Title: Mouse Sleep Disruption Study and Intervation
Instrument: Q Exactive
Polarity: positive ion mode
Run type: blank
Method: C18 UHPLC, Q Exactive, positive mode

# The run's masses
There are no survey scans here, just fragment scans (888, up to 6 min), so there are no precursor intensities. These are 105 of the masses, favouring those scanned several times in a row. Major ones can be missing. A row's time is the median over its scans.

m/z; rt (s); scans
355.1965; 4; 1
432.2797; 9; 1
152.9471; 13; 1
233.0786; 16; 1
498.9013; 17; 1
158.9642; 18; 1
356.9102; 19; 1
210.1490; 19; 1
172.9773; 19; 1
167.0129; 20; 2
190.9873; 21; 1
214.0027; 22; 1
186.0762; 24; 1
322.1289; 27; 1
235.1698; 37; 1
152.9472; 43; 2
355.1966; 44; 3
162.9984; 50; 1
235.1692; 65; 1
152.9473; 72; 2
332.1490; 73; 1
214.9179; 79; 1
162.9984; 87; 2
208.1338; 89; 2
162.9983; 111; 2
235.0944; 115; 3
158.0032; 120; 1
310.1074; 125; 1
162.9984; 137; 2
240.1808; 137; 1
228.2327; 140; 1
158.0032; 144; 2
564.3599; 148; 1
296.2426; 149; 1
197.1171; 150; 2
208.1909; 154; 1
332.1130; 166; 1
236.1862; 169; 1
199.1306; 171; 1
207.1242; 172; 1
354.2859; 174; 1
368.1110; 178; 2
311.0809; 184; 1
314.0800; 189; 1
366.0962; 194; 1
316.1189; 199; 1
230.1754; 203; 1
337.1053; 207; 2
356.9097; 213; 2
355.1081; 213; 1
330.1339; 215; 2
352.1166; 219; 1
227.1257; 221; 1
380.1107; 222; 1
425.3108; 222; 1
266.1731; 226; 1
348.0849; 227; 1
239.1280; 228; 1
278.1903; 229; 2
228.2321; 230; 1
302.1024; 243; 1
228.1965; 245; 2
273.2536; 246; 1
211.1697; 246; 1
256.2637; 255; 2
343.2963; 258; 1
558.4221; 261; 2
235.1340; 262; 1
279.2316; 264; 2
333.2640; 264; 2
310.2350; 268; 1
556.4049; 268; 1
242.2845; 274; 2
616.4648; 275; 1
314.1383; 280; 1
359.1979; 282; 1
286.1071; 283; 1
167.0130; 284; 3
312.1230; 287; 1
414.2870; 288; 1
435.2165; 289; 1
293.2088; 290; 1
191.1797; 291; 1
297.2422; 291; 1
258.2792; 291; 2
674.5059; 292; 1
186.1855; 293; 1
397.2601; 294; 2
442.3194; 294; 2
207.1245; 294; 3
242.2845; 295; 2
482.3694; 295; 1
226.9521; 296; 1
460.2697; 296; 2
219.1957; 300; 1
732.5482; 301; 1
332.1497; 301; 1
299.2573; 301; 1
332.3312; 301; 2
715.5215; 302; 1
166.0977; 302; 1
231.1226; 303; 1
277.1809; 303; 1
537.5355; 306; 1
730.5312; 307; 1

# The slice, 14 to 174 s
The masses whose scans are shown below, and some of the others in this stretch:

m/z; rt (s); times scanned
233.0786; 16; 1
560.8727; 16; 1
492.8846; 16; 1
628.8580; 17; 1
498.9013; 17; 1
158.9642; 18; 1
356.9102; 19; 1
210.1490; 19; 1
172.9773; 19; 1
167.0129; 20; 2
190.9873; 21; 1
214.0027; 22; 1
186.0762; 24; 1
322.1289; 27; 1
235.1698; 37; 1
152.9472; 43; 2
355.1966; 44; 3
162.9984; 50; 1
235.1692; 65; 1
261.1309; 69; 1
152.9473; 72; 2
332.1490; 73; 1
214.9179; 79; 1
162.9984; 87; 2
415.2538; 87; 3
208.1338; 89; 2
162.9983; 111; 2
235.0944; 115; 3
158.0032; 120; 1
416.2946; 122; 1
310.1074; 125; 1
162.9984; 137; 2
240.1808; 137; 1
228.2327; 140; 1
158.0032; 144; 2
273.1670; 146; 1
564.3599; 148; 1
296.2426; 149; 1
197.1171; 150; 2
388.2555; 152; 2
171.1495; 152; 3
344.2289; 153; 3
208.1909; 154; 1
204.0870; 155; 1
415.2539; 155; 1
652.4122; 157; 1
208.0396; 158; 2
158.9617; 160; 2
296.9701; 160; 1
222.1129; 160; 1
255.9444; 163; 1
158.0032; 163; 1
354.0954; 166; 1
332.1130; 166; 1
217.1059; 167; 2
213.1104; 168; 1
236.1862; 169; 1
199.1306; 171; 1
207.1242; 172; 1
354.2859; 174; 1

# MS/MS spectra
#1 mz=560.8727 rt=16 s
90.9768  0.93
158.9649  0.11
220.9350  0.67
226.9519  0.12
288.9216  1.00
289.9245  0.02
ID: Reads as inorganic or metal-containing ion. (p = 0.80)

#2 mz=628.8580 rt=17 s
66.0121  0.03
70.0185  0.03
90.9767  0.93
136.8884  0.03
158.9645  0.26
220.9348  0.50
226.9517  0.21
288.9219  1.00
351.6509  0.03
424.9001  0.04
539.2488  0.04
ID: Reads as inorganic or metal-containing ion. (p = 0.80)

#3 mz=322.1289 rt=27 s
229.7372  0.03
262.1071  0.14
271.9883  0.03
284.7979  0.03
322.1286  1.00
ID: Tentative composition C16H20NO6+. (p = 0.71).
Assigned peaks: 262.1071 C14H16NO4+; 322.1286 C16H20NO6+ precursor

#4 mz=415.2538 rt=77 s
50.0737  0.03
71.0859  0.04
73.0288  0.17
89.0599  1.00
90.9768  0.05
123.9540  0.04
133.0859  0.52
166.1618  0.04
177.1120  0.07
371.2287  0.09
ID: [M+H]+ of C18H38O10, probably Nonaethylene glycol, OCCOCCOCCOCCOCCOCCOCCOCCOCCO. (p = 0.89). Likely class: Organooxygen compounds.
Structure candidates for C18H38O10 [M+H]+, most likely first: Nonaethylene glycol, OCCOCCOCCOCCOCCOCCOCCOCCOCCO: 89%; not listed: 11%
Assigned peaks: 73.0288 C3H5O2+; 89.0599 C4H9O2+ (piece *CCOCCO); 133.0859 C6H13O3+ (piece *CCOCCOCCO); 177.1120 C8H17O4+ (piece *CCOCCOCCOCCO); 371.2287 C16H35O9+

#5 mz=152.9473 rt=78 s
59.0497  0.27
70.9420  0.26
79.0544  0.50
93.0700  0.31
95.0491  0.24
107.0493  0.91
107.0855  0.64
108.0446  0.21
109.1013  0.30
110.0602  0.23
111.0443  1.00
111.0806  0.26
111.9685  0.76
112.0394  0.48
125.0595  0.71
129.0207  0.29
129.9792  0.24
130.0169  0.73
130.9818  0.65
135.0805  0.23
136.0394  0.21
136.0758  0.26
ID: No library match. No formula scored well.

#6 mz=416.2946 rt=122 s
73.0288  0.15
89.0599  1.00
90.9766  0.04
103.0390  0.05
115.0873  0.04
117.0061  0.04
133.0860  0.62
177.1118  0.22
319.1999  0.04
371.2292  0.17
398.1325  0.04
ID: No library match. No formula scored well. By mass alone: 103.0390 C4H7O3+, 89.0599 C4H9O2+, 73.0288 C3H5O2+.

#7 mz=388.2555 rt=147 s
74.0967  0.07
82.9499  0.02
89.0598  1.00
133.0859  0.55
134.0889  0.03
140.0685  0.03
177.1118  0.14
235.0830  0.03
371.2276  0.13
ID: [M+NH4]+ of C16H34O9, probably Octaethylene glycol, OCCOCCOCCOCCOCCOCCOCCOCCO. (p = 0.90). Likely class: Organooxygen compounds.
Structure candidates for C16H34O9 [M+NH4]+, most likely first: Octaethylene glycol, OCCOCCOCCOCCOCCOCCOCCOCCO: 90%; not listed: 10%
Assigned peaks: 89.0598 C4H9O2+ (piece *CCOCCO); 133.0859 C6H13O3+ (piece *CCOCCOCCO); 177.1118 C8H17O4+ (piece *CCOCCOCCOCCO); 371.2276 C16H35O9+

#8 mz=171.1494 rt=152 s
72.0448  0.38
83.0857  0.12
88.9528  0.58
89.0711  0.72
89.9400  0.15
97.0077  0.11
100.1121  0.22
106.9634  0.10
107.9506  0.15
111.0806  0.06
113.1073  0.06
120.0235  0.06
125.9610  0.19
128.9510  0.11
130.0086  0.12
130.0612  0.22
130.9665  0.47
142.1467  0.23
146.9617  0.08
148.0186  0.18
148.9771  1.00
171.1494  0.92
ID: Likely formula C9H18N2O ([M+H]+, ion C9H19N2O+). Much of the strong signal is not assigned to this ion.

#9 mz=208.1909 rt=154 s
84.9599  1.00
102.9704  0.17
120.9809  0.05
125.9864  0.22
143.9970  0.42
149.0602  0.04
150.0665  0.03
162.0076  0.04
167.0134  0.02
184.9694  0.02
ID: Tentative composition C10H26NO3+. The call may need more than this one scan. Much of the strong signal is not assigned to this ion.

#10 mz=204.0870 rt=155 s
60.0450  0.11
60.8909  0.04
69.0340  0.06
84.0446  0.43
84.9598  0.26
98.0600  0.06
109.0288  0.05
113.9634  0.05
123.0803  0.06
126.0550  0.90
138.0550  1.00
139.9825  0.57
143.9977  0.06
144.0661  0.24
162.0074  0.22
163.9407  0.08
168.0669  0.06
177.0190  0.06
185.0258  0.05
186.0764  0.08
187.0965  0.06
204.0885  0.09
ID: Tentatively N-acetylglucosamine, CC(=O)NC1C(O)OC(CO)C(O)C1O or a related isomer (C8H15NO6, [M+H-H2O]+). (p = 0.65). Likely class: Organooxygen compounds.
Structure candidates for C8H15NO6 [M+H-H2O]+, most likely first: N-acetylglucosamine, CC(=O)NC1C(O)OC(CO)C(O)C1O: 26%; N-Acetyl-D-Mannosamine, CC(=O)NC(C=O)C(O)C(O)C(O)CO: 6%; not listed: 68%
Assigned peaks: 60.0450 C2H6NO+; 69.0340 C4H5O+; 84.0446 C4H6NO+; 98.0600 C5H8NO+; 109.0288 C6H5O2+; 126.0550 C6H8NO2+; 138.0550 C7H8NO2+; 144.0661 C6H10NO3+; 186.0764 C8H12NO4+; 204.0885 C8H14NO5+ precursor

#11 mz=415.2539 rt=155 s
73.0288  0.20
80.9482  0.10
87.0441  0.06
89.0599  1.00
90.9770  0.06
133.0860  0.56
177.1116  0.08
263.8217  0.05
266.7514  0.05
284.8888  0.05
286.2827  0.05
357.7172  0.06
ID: [M+H]+ of C18H38O10, probably Nonaethylene glycol, OCCOCCOCCOCCOCCOCCOCCOCCOCCO. (p = 0.89). Likely class: Organooxygen compounds.
Structure candidates for C18H38O10 [M+H]+, most likely first: Nonaethylene glycol, OCCOCCOCCOCCOCCOCCOCCOCCOCCO: 89%; not listed: 11%
Assigned peaks: 73.0288 C3H5O2+; 87.0441 C4H7O2+; 89.0599 C4H9O2+ (piece *CCOCCO); 133.0860 C6H13O3+ (piece *CCOCCOCCO); 177.1116 C8H17O4+ (piece *CCOCCOCCOCCO)

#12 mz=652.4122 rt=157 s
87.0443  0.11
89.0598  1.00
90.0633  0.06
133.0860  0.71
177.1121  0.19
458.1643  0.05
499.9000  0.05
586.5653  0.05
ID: [M+NH4]+ of C28H58O15, probably HO-PEG14-OH, OCCOCCOCCOCCOCCOCCOCCOCCOCCOCCOCCOCCOCCOCCO. (p = 0.85). Likely class: Organooxygen compounds.
Structure candidates for C28H58O15 [M+NH4]+, most likely first: HO-PEG14-OH, OCCOCCOCCOCCOCCOCCOCCOCCOCCOCCOCCOCCOCCOCCO: 85%; not listed: 15%
Assigned peaks: 87.0443 C4H7O2+; 89.0598 C4H9O2+ (piece *CCOCCO); 133.0860 C6H13O3+ (piece *CCOCCOCCO); 177.1121 C8H17O4+ (piece *CCOCCOCCOCCO)

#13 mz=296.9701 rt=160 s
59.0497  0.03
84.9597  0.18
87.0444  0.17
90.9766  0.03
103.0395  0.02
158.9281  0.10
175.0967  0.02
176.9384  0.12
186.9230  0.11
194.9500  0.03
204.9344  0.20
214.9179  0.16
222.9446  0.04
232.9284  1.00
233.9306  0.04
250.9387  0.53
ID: Reads as inorganic or metal-containing ion. (p = 0.80)

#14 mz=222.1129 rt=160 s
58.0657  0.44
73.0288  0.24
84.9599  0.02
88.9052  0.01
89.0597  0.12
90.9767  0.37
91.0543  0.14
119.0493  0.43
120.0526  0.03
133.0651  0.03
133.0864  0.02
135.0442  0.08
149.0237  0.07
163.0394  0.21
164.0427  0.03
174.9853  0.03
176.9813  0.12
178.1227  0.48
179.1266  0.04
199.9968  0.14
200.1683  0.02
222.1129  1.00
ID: Tentative composition C12H16NO3+. (p = 0.61).
Assigned peaks: 58.0657 C3H8N+; 73.0288 C3H5O2+; 91.0543 C7H7+; 119.0493 C8H7O+; 133.0651 C9H9O+; 135.0442 C8H7O2+; 149.0237 C8H5O3+; 163.0394 C9H7O3+; 178.1227 C11H16NO+; 222.1129 C12H16NO3+ precursor

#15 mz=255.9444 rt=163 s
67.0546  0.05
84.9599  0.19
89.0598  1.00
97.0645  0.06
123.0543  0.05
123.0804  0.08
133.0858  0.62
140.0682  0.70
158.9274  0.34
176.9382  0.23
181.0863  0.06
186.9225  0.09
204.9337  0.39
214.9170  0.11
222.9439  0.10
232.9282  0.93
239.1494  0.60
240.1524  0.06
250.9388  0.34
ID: Reads as inorganic or metal-containing ion. (p = 0.80)

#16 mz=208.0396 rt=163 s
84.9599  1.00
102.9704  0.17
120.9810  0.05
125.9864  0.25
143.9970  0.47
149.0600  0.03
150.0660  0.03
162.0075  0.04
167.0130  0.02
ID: Probably not a sample metabolite as such: calcium adduct ion, CaC7H10N3O2+. (p = 0.80)

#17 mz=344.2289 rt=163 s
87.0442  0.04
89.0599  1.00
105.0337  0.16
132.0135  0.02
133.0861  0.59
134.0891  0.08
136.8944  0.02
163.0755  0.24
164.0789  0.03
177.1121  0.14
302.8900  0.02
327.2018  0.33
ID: [M+NH4]+ of C14H30O8, probably heptaethylene glycol, OCCOCCOCCOCCOCCOCCOCCO. (p = 0.87). Likely class: Organooxygen compounds.
Structure candidates for C14H30O8 [M+NH4]+, most likely first: heptaethylene glycol, OCCOCCOCCOCCOCCOCCOCCO: 87%; not listed: 13%
Assigned peaks: 87.0442 C4H7O2+; 89.0599 C4H9O2+ (piece *CCOCCO); 105.0337 C7H5O+; 133.0861 C6H13O3+ (piece *CCOCCOCCO); 163.0755 C10H11O2+; 177.1121 C8H17O4+ (piece *CCOCCOCCOCCO); 327.2018 C14H31O8+

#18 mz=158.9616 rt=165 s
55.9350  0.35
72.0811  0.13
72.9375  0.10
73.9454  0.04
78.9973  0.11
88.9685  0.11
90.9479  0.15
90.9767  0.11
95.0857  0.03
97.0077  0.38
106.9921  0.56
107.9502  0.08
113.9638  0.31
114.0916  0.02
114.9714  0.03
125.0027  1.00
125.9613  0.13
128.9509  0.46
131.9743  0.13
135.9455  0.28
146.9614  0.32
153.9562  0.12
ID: Reads as salt cluster ion. (p = 0.80)

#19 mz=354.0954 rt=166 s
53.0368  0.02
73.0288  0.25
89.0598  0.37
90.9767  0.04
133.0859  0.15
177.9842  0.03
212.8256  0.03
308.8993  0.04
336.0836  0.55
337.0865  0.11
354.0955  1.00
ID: Likely formula C17H17NO6 ([M+Na]+, ion C17H17NNaO6+). (p = 0.80).
Assigned peaks: 73.0288 C3H5O2+; 89.0598 C4H9O2+; 336.0836 C17H15NNaO5+; 354.0955 C17H17NNaO6+ precursor

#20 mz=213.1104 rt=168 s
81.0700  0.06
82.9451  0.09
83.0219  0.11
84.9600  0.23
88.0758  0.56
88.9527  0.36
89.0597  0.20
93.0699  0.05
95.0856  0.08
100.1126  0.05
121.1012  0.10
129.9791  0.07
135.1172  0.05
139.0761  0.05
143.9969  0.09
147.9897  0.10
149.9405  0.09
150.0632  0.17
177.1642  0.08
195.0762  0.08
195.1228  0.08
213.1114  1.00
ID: Tentative composition C9H18NaO4+. A better scan would help confirm this.

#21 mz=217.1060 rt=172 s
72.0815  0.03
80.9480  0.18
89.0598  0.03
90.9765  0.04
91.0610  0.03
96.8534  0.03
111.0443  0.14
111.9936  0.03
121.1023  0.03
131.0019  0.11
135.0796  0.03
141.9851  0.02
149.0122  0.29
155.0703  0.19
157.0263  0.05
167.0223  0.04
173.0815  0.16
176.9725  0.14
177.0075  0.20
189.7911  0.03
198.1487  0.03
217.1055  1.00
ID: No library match. No formula scored well. By mass alone: 89.0598 C4H9O2+, 72.0815 C4H10N+.

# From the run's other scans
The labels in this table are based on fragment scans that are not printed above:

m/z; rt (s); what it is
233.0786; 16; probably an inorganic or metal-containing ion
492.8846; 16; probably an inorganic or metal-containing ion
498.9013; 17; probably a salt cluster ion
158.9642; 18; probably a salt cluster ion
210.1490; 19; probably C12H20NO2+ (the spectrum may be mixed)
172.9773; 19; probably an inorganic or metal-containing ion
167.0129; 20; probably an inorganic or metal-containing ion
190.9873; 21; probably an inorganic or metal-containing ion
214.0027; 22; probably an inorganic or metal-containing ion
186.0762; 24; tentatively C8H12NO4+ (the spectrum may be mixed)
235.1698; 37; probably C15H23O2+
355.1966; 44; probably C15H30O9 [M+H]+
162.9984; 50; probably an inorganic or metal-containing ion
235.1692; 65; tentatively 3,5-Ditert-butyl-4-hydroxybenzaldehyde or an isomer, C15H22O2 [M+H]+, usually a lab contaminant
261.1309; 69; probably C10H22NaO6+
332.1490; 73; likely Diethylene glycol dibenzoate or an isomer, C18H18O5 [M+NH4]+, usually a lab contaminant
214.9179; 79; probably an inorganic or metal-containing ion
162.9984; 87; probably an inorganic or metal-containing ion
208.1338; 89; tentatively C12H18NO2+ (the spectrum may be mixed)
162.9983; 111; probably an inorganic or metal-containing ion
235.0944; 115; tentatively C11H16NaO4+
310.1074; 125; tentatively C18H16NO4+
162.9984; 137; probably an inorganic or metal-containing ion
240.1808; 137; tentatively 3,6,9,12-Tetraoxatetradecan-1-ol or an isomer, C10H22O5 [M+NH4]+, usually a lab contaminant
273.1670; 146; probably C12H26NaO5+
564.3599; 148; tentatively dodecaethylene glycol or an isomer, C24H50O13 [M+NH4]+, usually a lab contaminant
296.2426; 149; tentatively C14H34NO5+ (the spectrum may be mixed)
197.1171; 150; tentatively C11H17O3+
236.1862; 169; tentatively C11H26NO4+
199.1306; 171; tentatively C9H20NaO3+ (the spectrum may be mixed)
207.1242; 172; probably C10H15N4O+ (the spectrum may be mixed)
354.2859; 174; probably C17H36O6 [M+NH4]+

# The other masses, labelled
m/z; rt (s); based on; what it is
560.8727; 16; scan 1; probably an inorganic or metal-containing ion
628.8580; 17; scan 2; probably an inorganic or metal-containing ion
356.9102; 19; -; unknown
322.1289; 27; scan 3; tentatively C16H20NO6+
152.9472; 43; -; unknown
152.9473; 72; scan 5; unknown
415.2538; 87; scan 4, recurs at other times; likely Nonaethylene glycol, C18H38O10 [M+H]+, usually a lab contaminant (perhaps background, or a peak's tail)
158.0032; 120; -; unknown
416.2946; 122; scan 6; unknown
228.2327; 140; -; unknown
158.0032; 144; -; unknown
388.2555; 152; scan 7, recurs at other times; likely Octaethylene glycol, C16H34O9 [M+NH4]+, usually a lab contaminant (perhaps background, or a peak's tail)
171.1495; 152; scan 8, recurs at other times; probably C9H18N2O [M+H]+ (the spectrum may be mixed) (perhaps background, or a peak's tail)
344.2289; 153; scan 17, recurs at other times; likely heptaethylene glycol, C14H30O8 [M+NH4]+, usually a lab contaminant (perhaps background, or a peak's tail)
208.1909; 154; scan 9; tentatively C10H26NO3+ (the spectrum may be mixed)
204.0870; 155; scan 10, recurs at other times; tentatively N-acetylglucosamine or an isomer, C8H15NO6 [M+H-H2O]+ (perhaps background, or a peak's tail)
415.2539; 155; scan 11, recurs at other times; likely Nonaethylene glycol, C18H38O10 [M+H]+, usually a lab contaminant (perhaps background, or a peak's tail)
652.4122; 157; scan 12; likely HO-PEG14-OH, C28H58O15 [M+NH4]+, usually a lab contaminant
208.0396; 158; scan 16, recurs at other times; probably a calcium adduct ion (perhaps background, or a peak's tail)
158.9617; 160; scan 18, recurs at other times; probably a salt cluster ion (perhaps background, or a peak's tail)
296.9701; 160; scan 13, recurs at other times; probably an inorganic or metal-containing ion (perhaps background, or a peak's tail)
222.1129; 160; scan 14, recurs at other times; tentatively C12H16NO3+ (perhaps background, or a peak's tail)
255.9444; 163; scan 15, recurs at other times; probably an inorganic or metal-containing ion (perhaps background, or a peak's tail)
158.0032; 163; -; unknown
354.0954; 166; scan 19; probably C17H17NO6 [M+Na]+
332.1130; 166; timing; probably [M+H]+ of the molecule that gives 354.0954 (C17H17NO6)
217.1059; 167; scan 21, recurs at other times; unknown (perhaps background, or a peak's tail)
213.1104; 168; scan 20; tentatively C9H18NaO4+

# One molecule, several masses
- At 166 s, 2 masses probably come from one molecule, C17H17NO6: 354.0954 [M+Na]+ and 332.1130 [M+H]+.